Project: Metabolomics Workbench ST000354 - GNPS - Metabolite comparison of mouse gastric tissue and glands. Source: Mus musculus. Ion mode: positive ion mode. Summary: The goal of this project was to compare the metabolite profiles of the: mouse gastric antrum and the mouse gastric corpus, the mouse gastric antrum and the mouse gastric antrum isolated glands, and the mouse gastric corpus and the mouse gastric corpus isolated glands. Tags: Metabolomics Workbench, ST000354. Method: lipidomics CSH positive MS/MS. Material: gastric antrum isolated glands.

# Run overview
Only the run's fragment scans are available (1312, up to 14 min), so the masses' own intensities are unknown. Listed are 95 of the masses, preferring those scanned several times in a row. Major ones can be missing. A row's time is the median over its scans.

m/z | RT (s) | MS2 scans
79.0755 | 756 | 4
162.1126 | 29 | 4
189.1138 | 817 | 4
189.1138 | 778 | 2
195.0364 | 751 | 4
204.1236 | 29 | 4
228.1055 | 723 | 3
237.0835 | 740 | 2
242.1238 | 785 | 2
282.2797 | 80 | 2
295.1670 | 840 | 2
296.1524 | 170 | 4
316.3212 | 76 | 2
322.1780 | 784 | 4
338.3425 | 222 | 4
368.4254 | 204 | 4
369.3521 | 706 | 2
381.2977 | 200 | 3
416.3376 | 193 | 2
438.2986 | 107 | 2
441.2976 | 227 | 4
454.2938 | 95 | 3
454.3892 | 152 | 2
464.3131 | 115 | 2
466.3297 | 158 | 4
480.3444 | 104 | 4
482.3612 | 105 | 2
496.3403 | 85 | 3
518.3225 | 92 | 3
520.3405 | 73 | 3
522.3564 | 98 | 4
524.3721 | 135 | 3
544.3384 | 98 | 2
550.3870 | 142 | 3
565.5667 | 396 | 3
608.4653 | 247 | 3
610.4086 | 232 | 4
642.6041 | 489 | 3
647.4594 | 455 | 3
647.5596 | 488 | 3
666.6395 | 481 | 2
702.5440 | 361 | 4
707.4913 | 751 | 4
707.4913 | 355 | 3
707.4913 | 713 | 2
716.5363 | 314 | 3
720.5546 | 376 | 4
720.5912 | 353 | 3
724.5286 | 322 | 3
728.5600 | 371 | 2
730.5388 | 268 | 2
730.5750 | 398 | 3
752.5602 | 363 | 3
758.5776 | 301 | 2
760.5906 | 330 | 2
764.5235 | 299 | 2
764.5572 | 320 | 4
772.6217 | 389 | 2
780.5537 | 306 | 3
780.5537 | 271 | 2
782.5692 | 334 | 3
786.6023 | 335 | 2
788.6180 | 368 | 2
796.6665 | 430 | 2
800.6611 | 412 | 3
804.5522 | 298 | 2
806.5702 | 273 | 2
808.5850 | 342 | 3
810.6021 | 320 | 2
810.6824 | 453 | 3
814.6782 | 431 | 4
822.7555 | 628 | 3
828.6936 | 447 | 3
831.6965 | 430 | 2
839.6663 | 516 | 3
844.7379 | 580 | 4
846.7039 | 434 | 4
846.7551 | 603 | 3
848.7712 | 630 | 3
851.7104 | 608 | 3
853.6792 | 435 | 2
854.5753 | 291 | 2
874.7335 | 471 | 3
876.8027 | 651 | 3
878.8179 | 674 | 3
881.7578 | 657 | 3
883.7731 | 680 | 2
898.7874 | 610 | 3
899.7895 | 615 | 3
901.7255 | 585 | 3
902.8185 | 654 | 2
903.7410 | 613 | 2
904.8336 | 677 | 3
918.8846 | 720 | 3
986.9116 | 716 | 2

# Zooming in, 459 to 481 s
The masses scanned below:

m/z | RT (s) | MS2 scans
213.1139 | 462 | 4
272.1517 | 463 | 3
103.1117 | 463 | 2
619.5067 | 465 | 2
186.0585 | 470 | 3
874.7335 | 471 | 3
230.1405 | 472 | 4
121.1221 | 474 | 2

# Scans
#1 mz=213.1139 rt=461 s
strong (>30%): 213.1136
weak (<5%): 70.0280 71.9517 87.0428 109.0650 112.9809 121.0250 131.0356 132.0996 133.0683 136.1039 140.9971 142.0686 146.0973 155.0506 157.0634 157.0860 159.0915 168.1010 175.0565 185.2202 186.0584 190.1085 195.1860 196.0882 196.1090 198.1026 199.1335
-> Best ion formula, uncertain: C12H13N4+. A better scan would help confirm this.

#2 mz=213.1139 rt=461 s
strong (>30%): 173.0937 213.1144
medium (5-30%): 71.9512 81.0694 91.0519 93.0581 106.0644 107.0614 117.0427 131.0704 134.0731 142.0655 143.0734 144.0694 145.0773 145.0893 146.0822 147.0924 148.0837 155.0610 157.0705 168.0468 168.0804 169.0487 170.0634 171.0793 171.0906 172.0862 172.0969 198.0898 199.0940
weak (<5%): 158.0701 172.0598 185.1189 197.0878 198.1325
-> Best ion formula, uncertain: C12H13N4+.

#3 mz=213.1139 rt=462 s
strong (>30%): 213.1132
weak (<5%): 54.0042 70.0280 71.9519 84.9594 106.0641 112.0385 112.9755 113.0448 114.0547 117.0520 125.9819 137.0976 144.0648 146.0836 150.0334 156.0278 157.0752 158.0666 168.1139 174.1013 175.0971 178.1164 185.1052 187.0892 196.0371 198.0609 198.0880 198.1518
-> Best ion formula, uncertain: C12H13N4+. A better scan would help confirm this.

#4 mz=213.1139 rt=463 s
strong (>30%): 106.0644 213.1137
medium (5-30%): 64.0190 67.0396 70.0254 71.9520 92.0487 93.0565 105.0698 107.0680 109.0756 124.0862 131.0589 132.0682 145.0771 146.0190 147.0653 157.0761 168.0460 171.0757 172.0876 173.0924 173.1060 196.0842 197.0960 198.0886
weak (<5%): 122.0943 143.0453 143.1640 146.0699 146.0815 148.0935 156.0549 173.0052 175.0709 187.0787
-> Likely formula C12H12N4 ([M+H]+, ion C12H13N4+). (p = 0.77).
Fragment ions:
  m/z 64.0190 C4H2N+
  m/z 92.0487 C6H6N+
  m/z 93.0565 C6H7N+•
  m/z 105.0698 C8H9+
  m/z 106.0644 C7H8N+
  m/z 109.0756 C6H9N2+
  m/z 124.0862 C6H10N3+ loss of C6H3N
  m/z 156.0549 C9H6N3+ loss of C3H7N
  m/z 157.0761 C10H9N2+ loss of C2H4N2
  m/z 172.0876 C10H10N3+ loss of C2H3N
  m/z 213.1137 C12H13N4+ precursor

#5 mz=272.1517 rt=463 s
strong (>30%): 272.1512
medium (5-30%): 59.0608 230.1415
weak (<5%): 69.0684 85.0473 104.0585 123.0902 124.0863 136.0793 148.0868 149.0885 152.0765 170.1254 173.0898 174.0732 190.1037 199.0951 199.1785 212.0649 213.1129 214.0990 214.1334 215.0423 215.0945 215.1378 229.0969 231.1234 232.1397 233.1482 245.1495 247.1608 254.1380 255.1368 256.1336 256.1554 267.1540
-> Losses from the precursor: C2H2O to 230.1415. Small ions: 148.0868 C8H10N3+, 124.0863 C6H10N3+, 59.0608 C2H7N2+. Ranked ion formulas (unconfirmed): C14H18N5O+ 0.27. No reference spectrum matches.

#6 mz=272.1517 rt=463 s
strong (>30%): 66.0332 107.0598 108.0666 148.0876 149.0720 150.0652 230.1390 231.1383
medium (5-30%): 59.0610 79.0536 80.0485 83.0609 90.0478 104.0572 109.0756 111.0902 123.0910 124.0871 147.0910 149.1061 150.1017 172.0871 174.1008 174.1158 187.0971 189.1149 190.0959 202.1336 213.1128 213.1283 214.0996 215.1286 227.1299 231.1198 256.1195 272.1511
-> Losses from the precursor: CH3NO to 227.1299. Small ions: 172.0871 C10H10N3+, 147.0910 C9H11N2+, 124.0871 C6H10N3+, 123.0910 C7H11N2+, 109.0756 C6H9N2+, 107.0598 C6H7N2+, 79.0536 C6H7+, 66.0332 C4H4N+. Ranked ion formulas (unconfirmed): C14H18N5O+ 0.15. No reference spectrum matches.

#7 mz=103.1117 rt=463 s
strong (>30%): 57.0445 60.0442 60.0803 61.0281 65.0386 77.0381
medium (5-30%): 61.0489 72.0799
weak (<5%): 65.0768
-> Likely formula C6H14O ([M+H]+, ion C6H15O+). Some main peaks are unassigned, so the spectrum may be mixed.

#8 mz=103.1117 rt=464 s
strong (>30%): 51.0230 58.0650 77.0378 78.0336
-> Best ion formula, uncertain: C6H15O+. A better scan would help confirm this. Some main peaks are unassigned, so the spectrum may be mixed.

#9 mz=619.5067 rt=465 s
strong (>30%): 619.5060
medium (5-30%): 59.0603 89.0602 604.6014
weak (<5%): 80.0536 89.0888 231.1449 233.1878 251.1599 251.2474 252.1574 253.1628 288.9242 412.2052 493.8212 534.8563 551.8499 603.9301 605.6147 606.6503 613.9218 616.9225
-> Small ions: 89.0602 C4H9O2+, 59.0603 C2H7N2+. Formula: undetermined. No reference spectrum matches.

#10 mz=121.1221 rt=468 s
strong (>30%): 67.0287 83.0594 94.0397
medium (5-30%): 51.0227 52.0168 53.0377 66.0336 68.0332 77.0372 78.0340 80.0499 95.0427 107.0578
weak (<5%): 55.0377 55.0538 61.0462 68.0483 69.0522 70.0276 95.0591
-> Formula: undetermined. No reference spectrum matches.

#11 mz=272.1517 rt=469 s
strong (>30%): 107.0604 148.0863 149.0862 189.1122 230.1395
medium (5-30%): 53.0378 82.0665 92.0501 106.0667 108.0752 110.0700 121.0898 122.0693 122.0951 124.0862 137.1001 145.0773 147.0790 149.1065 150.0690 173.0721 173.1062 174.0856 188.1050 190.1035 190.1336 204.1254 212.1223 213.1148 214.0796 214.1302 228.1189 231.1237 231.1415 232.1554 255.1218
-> Losses from the precursor: C2H2O to 230.1395. Small ions: 148.0863 C8H10N3+, 124.0862 C6H10N3+, 107.0604 C6H7N2+. Ranked ion formulas (unconfirmed): C14H18N5O+ 0.46. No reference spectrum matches.

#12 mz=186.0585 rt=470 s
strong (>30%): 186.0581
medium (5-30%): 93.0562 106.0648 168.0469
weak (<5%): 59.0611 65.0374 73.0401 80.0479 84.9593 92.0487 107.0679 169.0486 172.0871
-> Likely formula C8H11NO2S ([M+H]+, ion C8H12NO2S+). A better scan would help confirm this. (p = 0.93).
Fragment ions:
  m/z 92.0487 C6H6N+ loss of C2H6O2S
  m/z 106.0648 C7H8N+ loss of CH4O2S
  m/z 168.0469 C8H10NOS+ loss of H2O
  m/z 186.0581 C8H12NO2S+ precursor

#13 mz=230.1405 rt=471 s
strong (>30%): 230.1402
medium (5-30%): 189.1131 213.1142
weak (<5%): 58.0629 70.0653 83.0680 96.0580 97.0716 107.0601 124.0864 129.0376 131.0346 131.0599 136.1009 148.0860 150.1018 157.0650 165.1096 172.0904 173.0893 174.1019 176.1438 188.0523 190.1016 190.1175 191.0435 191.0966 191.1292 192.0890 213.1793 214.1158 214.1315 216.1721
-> Best ion formula, uncertain: C12H16N5+. (p = 0.79).
Fragment ions:
  m/z 70.0653 C4H8N+
  m/z 107.0601 C6H7N2+
  m/z 124.0864 C6H10N3+
  m/z 131.0599 C8H7N2+ loss of C4H9N3
  m/z 148.0860 C8H10N3+ loss of C4H6N2
  m/z 150.1018 C8H12N3+ loss of C4H4N2
  m/z 174.1019 C10H12N3+ loss of C2H4N2
  m/z 189.1131 C10H13N4+ loss of C2H3N
  m/z 191.1292 C10H15N4+ loss of C2HN
  m/z 213.1142 C12H13N4+ loss of NH3
  m/z 230.1402 C12H16N5+ precursor

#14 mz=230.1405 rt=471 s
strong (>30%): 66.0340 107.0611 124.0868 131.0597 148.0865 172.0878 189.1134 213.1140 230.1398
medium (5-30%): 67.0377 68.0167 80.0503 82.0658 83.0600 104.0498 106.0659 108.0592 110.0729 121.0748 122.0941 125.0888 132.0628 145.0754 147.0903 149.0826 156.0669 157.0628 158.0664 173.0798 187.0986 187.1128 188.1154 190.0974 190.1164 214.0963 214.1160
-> Best ion formula, uncertain: C12H16N5+. (p = 0.80).
Fragment ions:
  m/z 66.0340 C4H4N+
  m/z 80.0503 C5H6N+
  m/z 82.0658 C5H8N+
  m/z 83.0600 C4H7N2+
  m/z 104.0498 C7H6N+
  m/z 106.0659 C7H8N+
  m/z 107.0611 C6H7N2+
  m/z 124.0868 C6H10N3+
  m/z 131.0597 C8H7N2+ loss of C4H9N3
  m/z 145.0754 C9H9N2+ loss of C3H7N3
  m/z 148.0865 C8H10N3+ loss of C4H6N2
  m/z 149.0826 C7H9N4+ loss of C5H7N
  m/z 187.0986 C10H11N4+ loss of C2H5N
  m/z 189.1134 C10H13N4+ loss of C2H3N
  m/z 213.1140 C12H13N4+ loss of NH3
  m/z 230.1398 C12H16N5+ precursor

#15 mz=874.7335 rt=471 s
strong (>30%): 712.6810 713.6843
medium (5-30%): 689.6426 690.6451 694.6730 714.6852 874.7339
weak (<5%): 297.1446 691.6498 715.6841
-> Likely formula C50H99NO10 ([M+H]+, ion C50H100NO10+). A better scan would help confirm this. (p = 0.92).
Fragment ions:
  m/z 712.6810 C44H90NO5+
  m/z 874.7339 C50H100NO10+ precursor

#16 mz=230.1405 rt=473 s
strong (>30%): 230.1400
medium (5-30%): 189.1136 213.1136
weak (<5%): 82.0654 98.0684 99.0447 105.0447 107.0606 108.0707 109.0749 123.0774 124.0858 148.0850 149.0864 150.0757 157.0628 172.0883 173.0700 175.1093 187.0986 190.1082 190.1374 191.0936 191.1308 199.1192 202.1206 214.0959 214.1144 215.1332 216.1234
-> Best ion formula, uncertain: C12H16N5+. (p = 0.80).
Fragment ions:
  m/z 82.0654 C5H8N+
  m/z 105.0447 C6H5N2+
  m/z 107.0606 C6H7N2+
  m/z 124.0858 C6H10N3+
  m/z 187.0986 C10H11N4+ loss of C2H5N
  m/z 189.1136 C10H13N4+ loss of C2H3N
  m/z 190.1082 C9H12N5+ loss of C3H4
  m/z 213.1136 C12H13N4+ loss of NH3
  m/z 216.1234 C11H14N5+ loss of CH2
  m/z 230.1400 C12H16N5+ precursor

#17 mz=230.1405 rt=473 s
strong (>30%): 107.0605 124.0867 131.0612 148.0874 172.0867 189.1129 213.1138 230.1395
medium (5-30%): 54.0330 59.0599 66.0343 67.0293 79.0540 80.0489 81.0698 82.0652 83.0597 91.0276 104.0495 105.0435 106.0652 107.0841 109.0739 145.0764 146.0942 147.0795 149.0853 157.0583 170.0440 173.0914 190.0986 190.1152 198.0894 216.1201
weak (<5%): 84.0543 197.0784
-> Best ion formula, uncertain: C12H16N5+. (p = 0.81).
Fragment ions:
  m/z 54.0330 C3H4N+
  m/z 59.0599 C2H7N2+
  m/z 66.0343 C4H4N+
  m/z 67.0293 C3H3N2+
  m/z 79.0540 C6H7+
  m/z 80.0489 C5H6N+
  m/z 81.0698 C6H9+
  m/z 82.0652 C5H8N+
  m/z 83.0597 C4H7N2+
  m/z 104.0495 C7H6N+
  m/z 106.0652 C7H8N+
  m/z 107.0605 C6H7N2+
  m/z 124.0867 C6H10N3+
  m/z 131.0612 C8H7N2+ loss of C4H9N3
  m/z 145.0764 C9H9N2+ loss of C3H7N3
  m/z 147.0795 C8H9N3+•
  m/z 148.0874 C8H10N3+ loss of C4H6N2
  m/z 172.0867 C10H10N3+ loss of C2H6N2
  m/z 189.1129 C10H13N4+ loss of C2H3N
  m/z 213.1138 C12H13N4+ loss of NH3
  m/z 230.1395 C12H16N5+ precursor

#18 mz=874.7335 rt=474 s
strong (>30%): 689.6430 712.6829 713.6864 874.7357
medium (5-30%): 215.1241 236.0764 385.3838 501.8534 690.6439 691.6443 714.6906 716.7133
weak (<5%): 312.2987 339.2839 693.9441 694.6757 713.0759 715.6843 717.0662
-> Likely formula C50H99NO10 ([M+H]+, ion C50H100NO10+). A better scan would help confirm this. (p = 0.92).
Fragment ions:
  m/z 236.0764 C8H14NO7+
  m/z 385.3838 C28H49+
  m/z 712.6829 C44H90NO5+
  m/z 874.7357 C50H100NO10+ precursor

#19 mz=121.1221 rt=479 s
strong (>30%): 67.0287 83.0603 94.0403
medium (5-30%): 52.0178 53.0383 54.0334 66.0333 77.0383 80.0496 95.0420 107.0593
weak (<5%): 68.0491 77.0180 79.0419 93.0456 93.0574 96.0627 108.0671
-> Formula: undetermined. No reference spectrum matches.

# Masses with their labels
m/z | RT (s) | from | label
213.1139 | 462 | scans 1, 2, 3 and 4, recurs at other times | probably C12H12N4 [M+H]+ (perhaps background, or a peak's tail)
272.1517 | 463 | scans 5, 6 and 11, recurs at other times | not assigned (perhaps background, or a peak's tail)
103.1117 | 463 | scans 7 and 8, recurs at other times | probably C6H14O [M+H]+ (the spectrum may be mixed) (perhaps background, or a peak's tail)
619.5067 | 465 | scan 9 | not assigned
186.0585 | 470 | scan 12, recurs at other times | probably C8H11NO2S [M+H]+ (perhaps background, or a peak's tail)
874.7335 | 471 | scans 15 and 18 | probably C50H99NO10 [M+H]+
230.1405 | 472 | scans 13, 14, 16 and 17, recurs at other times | tentatively C12H16N5+ (perhaps background, or a peak's tail)
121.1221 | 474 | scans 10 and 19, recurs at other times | not assigned (perhaps background, or a peak's tail)